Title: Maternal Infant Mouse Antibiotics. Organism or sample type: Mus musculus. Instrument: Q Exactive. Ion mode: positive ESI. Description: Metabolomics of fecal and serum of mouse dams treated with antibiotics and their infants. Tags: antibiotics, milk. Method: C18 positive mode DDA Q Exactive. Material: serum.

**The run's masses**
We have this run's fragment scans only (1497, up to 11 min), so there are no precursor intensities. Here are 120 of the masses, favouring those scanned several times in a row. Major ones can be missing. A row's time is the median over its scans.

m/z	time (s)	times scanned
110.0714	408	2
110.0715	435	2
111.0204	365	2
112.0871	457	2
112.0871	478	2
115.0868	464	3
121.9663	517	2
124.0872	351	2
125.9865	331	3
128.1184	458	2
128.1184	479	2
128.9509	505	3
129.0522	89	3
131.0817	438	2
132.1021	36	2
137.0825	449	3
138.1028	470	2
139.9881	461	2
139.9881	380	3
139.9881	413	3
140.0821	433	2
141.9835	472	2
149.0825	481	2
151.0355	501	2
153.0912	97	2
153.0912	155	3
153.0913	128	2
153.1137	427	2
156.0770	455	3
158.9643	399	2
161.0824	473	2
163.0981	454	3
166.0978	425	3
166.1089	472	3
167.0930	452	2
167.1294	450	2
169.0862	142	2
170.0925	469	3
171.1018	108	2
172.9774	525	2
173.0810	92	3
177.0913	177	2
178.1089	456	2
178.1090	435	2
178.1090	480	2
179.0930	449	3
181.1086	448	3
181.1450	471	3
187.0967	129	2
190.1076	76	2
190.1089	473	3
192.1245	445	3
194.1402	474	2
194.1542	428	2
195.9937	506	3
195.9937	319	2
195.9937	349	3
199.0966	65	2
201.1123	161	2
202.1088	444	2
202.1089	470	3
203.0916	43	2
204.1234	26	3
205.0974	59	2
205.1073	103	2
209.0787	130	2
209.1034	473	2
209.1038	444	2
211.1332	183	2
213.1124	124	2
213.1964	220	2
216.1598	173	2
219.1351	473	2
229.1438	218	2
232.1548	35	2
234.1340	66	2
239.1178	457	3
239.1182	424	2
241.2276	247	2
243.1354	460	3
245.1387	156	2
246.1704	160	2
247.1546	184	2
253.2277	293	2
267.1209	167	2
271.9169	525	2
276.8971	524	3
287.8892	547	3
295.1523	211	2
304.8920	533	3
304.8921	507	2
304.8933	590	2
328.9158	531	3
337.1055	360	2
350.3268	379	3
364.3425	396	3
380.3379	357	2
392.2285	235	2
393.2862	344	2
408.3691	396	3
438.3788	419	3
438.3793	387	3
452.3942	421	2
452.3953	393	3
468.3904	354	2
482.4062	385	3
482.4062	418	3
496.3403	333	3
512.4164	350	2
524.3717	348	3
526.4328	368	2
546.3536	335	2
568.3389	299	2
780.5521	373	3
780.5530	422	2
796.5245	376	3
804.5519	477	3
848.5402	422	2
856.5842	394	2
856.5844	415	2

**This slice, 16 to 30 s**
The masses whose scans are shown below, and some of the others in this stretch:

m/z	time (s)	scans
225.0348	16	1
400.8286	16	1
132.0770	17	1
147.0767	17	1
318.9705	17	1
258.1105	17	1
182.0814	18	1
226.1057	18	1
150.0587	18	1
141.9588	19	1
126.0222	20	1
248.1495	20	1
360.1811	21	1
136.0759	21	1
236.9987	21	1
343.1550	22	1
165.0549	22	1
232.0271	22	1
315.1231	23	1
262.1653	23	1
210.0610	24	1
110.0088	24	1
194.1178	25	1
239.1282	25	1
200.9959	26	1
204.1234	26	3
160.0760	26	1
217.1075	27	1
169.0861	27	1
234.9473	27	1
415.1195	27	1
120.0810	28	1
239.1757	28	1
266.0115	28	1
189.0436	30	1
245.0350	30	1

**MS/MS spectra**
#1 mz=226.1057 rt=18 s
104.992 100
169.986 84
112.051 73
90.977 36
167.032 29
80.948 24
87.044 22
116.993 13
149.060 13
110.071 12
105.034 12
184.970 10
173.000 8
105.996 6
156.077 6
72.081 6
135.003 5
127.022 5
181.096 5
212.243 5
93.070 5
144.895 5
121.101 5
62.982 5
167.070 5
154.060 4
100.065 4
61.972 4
Composition C9H17NNaO4+; not identified further. This ion alone may not settle the call. Some main peaks are unassigned, so the spectrum may be mixed.

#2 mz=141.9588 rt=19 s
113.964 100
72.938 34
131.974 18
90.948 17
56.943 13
Likely inorganic or metal-containing ion.

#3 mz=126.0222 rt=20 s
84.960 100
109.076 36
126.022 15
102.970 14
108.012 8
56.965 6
Composition C2H8NO3S+; not identified further. Some main peaks are unassigned, so the spectrum may be mixed.

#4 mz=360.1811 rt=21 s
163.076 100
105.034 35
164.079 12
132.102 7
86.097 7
[M+NH4]+ of C20H22O5; best candidate, uncertain: Di(propylene glycol) dibenzoate, CC(COCC(C)OC(=O)c1ccccc1)OC(=O)c1ccccc1. Likely class: Benzene and substituted derivatives.
Candidates for C20H22O5 [M+NH4]+, with the chance of each:
0.62 Di(propylene glycol) dibenzoate, CC(COCC(C)OC(=O)c1ccccc1)OC(=O)c1ccccc1
0.14 2-(2-benzoyloxypropoxy)propyl benzoate, CC(COC(=O)c1ccccc1)OCC(C)OC(=O)c1ccccc1
0.06 2-(1-benzoyloxypropan-2-yloxy)propyl benzoate, CC(COC(=O)c1ccccc1)OC(C)COC(=O)c1ccccc1
0.04 3-(3-benzoyloxypropoxy)propyl benzoate, O=C(OCCCOCCCOC(=O)c1ccccc1)c1ccccc1
0.14 something else
Peaks:
163.076: C10H11O2+
105.034: C7H5O+

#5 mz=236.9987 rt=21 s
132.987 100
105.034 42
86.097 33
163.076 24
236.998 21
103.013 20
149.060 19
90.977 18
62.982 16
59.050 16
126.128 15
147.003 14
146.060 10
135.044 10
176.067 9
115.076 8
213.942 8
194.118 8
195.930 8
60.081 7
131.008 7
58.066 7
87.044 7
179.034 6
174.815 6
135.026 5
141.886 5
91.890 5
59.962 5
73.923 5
Likely inorganic or metal-containing ion. This scan alone may not settle the call.

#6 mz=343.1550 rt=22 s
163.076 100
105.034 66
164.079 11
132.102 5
[M+H]+ of C20H22O5; a weak lead is Di(propylene glycol) dibenzoate, CC(COCC(C)OC(=O)c1ccccc1)OC(=O)c1ccccc1 or something close to it. This scan alone may not settle the call.
Candidates for C20H22O5 [M+H]+, with the chance of each:
0.39 Di(propylene glycol) dibenzoate, CC(COCC(C)OC(=O)c1ccccc1)OC(=O)c1ccccc1
0.24 2-(2-benzoyloxypropoxy)propyl benzoate, CC(COC(=O)c1ccccc1)OCC(C)OC(=O)c1ccccc1
0.10 3-(3-benzoyloxypropoxy)propyl benzoate, O=C(OCCCOCCCOC(=O)c1ccccc1)c1ccccc1
0.27 something else
Peaks:
163.076: C10H11O2+
105.034: C7H5O+

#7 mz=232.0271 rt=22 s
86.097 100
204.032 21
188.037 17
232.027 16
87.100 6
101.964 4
Precursor loses CO to 204.032, CO2 to 188.037.

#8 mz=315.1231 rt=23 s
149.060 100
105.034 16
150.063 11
Likely Diethylene glycol dibenzoate, O=C(OCCOCCOC(=O)c1ccccc1)c1ccccc1 (C18H18O5, [M+H]+).
Candidates for C18H18O5 [M+H]+, with the chance of each:
0.84 Diethylene glycol dibenzoate, O=C(OCCOCCOC(=O)c1ccccc1)c1ccccc1
0.16 something else
Peaks:
149.060: C9H9O2+ (piece *CCOC(=O)c1ccccc1)
105.034: C7H5O+ benzoyl

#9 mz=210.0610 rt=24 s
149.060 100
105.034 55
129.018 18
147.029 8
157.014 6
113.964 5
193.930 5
Composition C6H12NO7+; not identified further. This scan alone may not settle the call. Some main peaks are unassigned, so the spectrum may be mixed.

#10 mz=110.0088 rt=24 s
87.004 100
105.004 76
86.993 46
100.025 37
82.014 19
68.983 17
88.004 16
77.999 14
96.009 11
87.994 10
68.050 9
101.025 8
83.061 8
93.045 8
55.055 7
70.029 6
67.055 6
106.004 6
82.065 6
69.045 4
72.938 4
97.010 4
Reads as magnesium adduct ion (MgC3H4NO2+).

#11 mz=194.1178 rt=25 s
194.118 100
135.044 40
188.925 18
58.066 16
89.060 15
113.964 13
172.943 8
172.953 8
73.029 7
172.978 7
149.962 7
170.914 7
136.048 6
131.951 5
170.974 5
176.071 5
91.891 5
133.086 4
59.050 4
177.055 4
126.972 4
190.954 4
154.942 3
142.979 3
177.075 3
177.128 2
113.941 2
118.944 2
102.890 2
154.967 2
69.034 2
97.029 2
C11H16NO2+; most likely C11H15NO2 as [M+H]+. No structure assigned.

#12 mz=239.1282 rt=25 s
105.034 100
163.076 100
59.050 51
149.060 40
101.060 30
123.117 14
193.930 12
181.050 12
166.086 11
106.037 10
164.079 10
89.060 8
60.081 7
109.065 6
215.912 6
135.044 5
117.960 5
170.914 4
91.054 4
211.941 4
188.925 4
Tentative composition C13H19O4+.
Peaks:
181.050: C9H9O4+
163.076: C10H11O2+
149.060: C9H9O2+
135.044: C8H7O2+
123.117: C9H15+
109.065: C7H9O+
105.034: C7H5O+
101.060: C5H9O2+
91.054: C7H7+
89.060: C4H9O2+
59.050: C3H7O+

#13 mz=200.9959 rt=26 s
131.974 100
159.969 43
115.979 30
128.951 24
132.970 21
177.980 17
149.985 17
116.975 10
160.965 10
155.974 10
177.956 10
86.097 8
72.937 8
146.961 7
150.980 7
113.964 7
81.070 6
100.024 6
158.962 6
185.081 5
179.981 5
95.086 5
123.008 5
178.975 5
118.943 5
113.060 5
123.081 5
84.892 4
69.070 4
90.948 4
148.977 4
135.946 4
Likely inorganic or metal-containing ion.

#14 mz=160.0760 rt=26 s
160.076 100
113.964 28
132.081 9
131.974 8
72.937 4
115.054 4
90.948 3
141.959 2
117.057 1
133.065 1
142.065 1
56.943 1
Composition C10H10NO+; not identified further.

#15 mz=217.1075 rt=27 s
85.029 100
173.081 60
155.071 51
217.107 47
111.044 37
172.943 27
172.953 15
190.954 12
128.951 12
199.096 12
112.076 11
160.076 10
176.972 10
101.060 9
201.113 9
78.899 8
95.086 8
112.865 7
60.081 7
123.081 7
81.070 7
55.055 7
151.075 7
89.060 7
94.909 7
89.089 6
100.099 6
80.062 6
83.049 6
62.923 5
Tentative composition C10H17O5+.
Peaks:
217.107: C10H17O5+ (precursor)
199.096: C10H15O4+
173.081: C8H13O4+
155.071: C8H11O3+
151.075: C9H11O2+
123.081: C8H11O+
111.044: C6H7O2+
101.060: C5H9O2+
95.086: C7H11+
89.060: C4H9O2+
85.029: C4H5O2+
83.049: C5H7O+
81.070: C6H9+
55.055: C4H7+

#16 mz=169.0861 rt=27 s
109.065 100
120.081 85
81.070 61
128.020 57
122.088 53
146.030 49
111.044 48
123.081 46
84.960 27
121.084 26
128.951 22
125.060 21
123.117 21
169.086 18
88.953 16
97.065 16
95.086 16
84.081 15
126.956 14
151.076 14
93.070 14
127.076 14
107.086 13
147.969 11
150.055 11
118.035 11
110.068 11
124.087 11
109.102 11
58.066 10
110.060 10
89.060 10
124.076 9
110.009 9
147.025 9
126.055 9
Precursor loses H2O to 151.076, CH2O2 to 123.081, C2H4O2 to 109.065, C2H2O3 to 95.086. Low-mass fragments fit 127.076 C7H11O2+, 126.055 C6H8NO2+, 125.060 C7H9O2+, 124.087 C6H10N3+, 124.076 C7H10NO+, 123.081 C8H11O+, 120.081 C8H10N+, 111.044 C6H7O2+, 110.060 C6H8NO+, 109.102 C8H13+, 109.065 C7H9O+, 107.086 C8H11+, 97.065 C6H9O+, 95.086 C7H11+, 93.070 C7H9+, 89.060 C4H9O2+, 81.070 C6H9+, 58.066 C3H8N+. Possible markers: 120.081 (phenylalanine immonium).

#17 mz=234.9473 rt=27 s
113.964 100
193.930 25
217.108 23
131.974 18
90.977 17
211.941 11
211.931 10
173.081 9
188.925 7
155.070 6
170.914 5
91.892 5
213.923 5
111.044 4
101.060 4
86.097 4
Likely inorganic or metal-containing ion.

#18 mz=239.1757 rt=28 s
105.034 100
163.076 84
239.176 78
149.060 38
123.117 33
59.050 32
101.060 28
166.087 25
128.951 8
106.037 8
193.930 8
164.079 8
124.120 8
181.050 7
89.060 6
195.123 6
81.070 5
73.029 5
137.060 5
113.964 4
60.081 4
Tentative composition C13H23N2O2+. The call may need more than this one scan.
Candidates, with the chance of each:
0.21 1-(2,2,6,6-tetramethylpiperidin-4-yl)pyrrolidine-2,5-dione, CC1(C)CC(N2C(=O)CCC2=O)CC(C)(C)N1 as [M+H]+
0.07 1-(2,2,6,6-tetramethylpiperidin-4-yl)pyrrolidine-2,4-dione, CC1(C)CC(N2CC(=O)CC2=O)CC(C)(C)N1 as [M+H]+
0.06 3-(2,2,6,6-tetramethylpiperidin-4-yl)pyrrolidine-2,5-dione, CC1(C)CC(C2CC(=O)NC2=O)CC(C)(C)N1 as [M+H]+
0.03 CC1(C)CC(NC(=O)CCC(=O)O)CC(C)(C)N1 as [M+H-H2O]+
0.63 something else
Peaks:
239.176: C13H23N2O2+ (precursor)
166.087: C9H12NO2+
137.060: C8H9O2+
123.117: C9H15+
105.034: C7H5O+
101.060: C5H9O2+
81.070: C6H9+
73.029: C3H5O2+
60.081: C3H10N+
59.050: C3H7O+

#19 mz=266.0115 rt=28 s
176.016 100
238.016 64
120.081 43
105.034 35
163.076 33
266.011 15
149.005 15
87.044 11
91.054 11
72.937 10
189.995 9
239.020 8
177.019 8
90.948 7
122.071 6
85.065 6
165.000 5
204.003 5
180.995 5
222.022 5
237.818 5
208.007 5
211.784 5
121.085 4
Reads as iron adduct ion (FeC10H12NO4+).

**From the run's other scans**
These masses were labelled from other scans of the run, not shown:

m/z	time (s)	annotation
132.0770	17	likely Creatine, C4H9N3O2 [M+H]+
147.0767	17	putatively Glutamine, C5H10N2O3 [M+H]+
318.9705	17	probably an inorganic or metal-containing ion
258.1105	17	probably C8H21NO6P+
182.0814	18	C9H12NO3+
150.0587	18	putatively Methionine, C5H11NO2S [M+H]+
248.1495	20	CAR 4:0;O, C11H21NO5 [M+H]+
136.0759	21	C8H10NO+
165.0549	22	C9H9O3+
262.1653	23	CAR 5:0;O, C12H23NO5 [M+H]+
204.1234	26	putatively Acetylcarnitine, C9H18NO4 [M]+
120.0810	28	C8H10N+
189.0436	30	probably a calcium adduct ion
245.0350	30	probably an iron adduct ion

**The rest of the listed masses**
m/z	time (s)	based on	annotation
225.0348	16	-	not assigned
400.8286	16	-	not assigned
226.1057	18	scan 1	probably C9H17NNaO4+ (the spectrum may be mixed)
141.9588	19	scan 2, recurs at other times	probably an inorganic or metal-containing ion (perhaps background, or a peak's tail)
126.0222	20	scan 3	probably C2H8NO3S+ (the spectrum may be mixed)
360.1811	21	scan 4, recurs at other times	tentatively Di(propylene glycol) dibenzoate, C20H22O5 [M+NH4]+, usually a lab contaminant (perhaps background, or a peak's tail)
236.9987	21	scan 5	probably an inorganic or metal-containing ion
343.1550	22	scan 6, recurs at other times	tentatively Di(propylene glycol) dibenzoate or an isomer, C20H22O5 [M+H]+, usually a lab contaminant (perhaps background, or a peak's tail)
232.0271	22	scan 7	not assigned
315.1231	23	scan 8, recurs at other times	likely Diethylene glycol dibenzoate, C18H18O5 [M+H]+, usually a lab contaminant (perhaps background, or a peak's tail)
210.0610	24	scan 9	probably C6H12NO7+ (the spectrum may be mixed)
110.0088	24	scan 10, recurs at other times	probably a magnesium adduct ion (perhaps background, or a peak's tail)
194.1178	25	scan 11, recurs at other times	probably C11H15NO2 [M+H]+ (perhaps background, or a peak's tail)
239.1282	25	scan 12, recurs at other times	tentatively C13H19O4+ (perhaps background, or a peak's tail)
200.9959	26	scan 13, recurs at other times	probably an inorganic or metal-containing ion (perhaps background, or a peak's tail)
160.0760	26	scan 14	probably C10H10NO+
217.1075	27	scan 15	tentatively C10H17O5+
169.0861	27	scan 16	not assigned
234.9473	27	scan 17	probably an inorganic or metal-containing ion
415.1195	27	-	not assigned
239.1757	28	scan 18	tentatively C13H23N2O2+
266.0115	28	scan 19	probably an iron adduct ion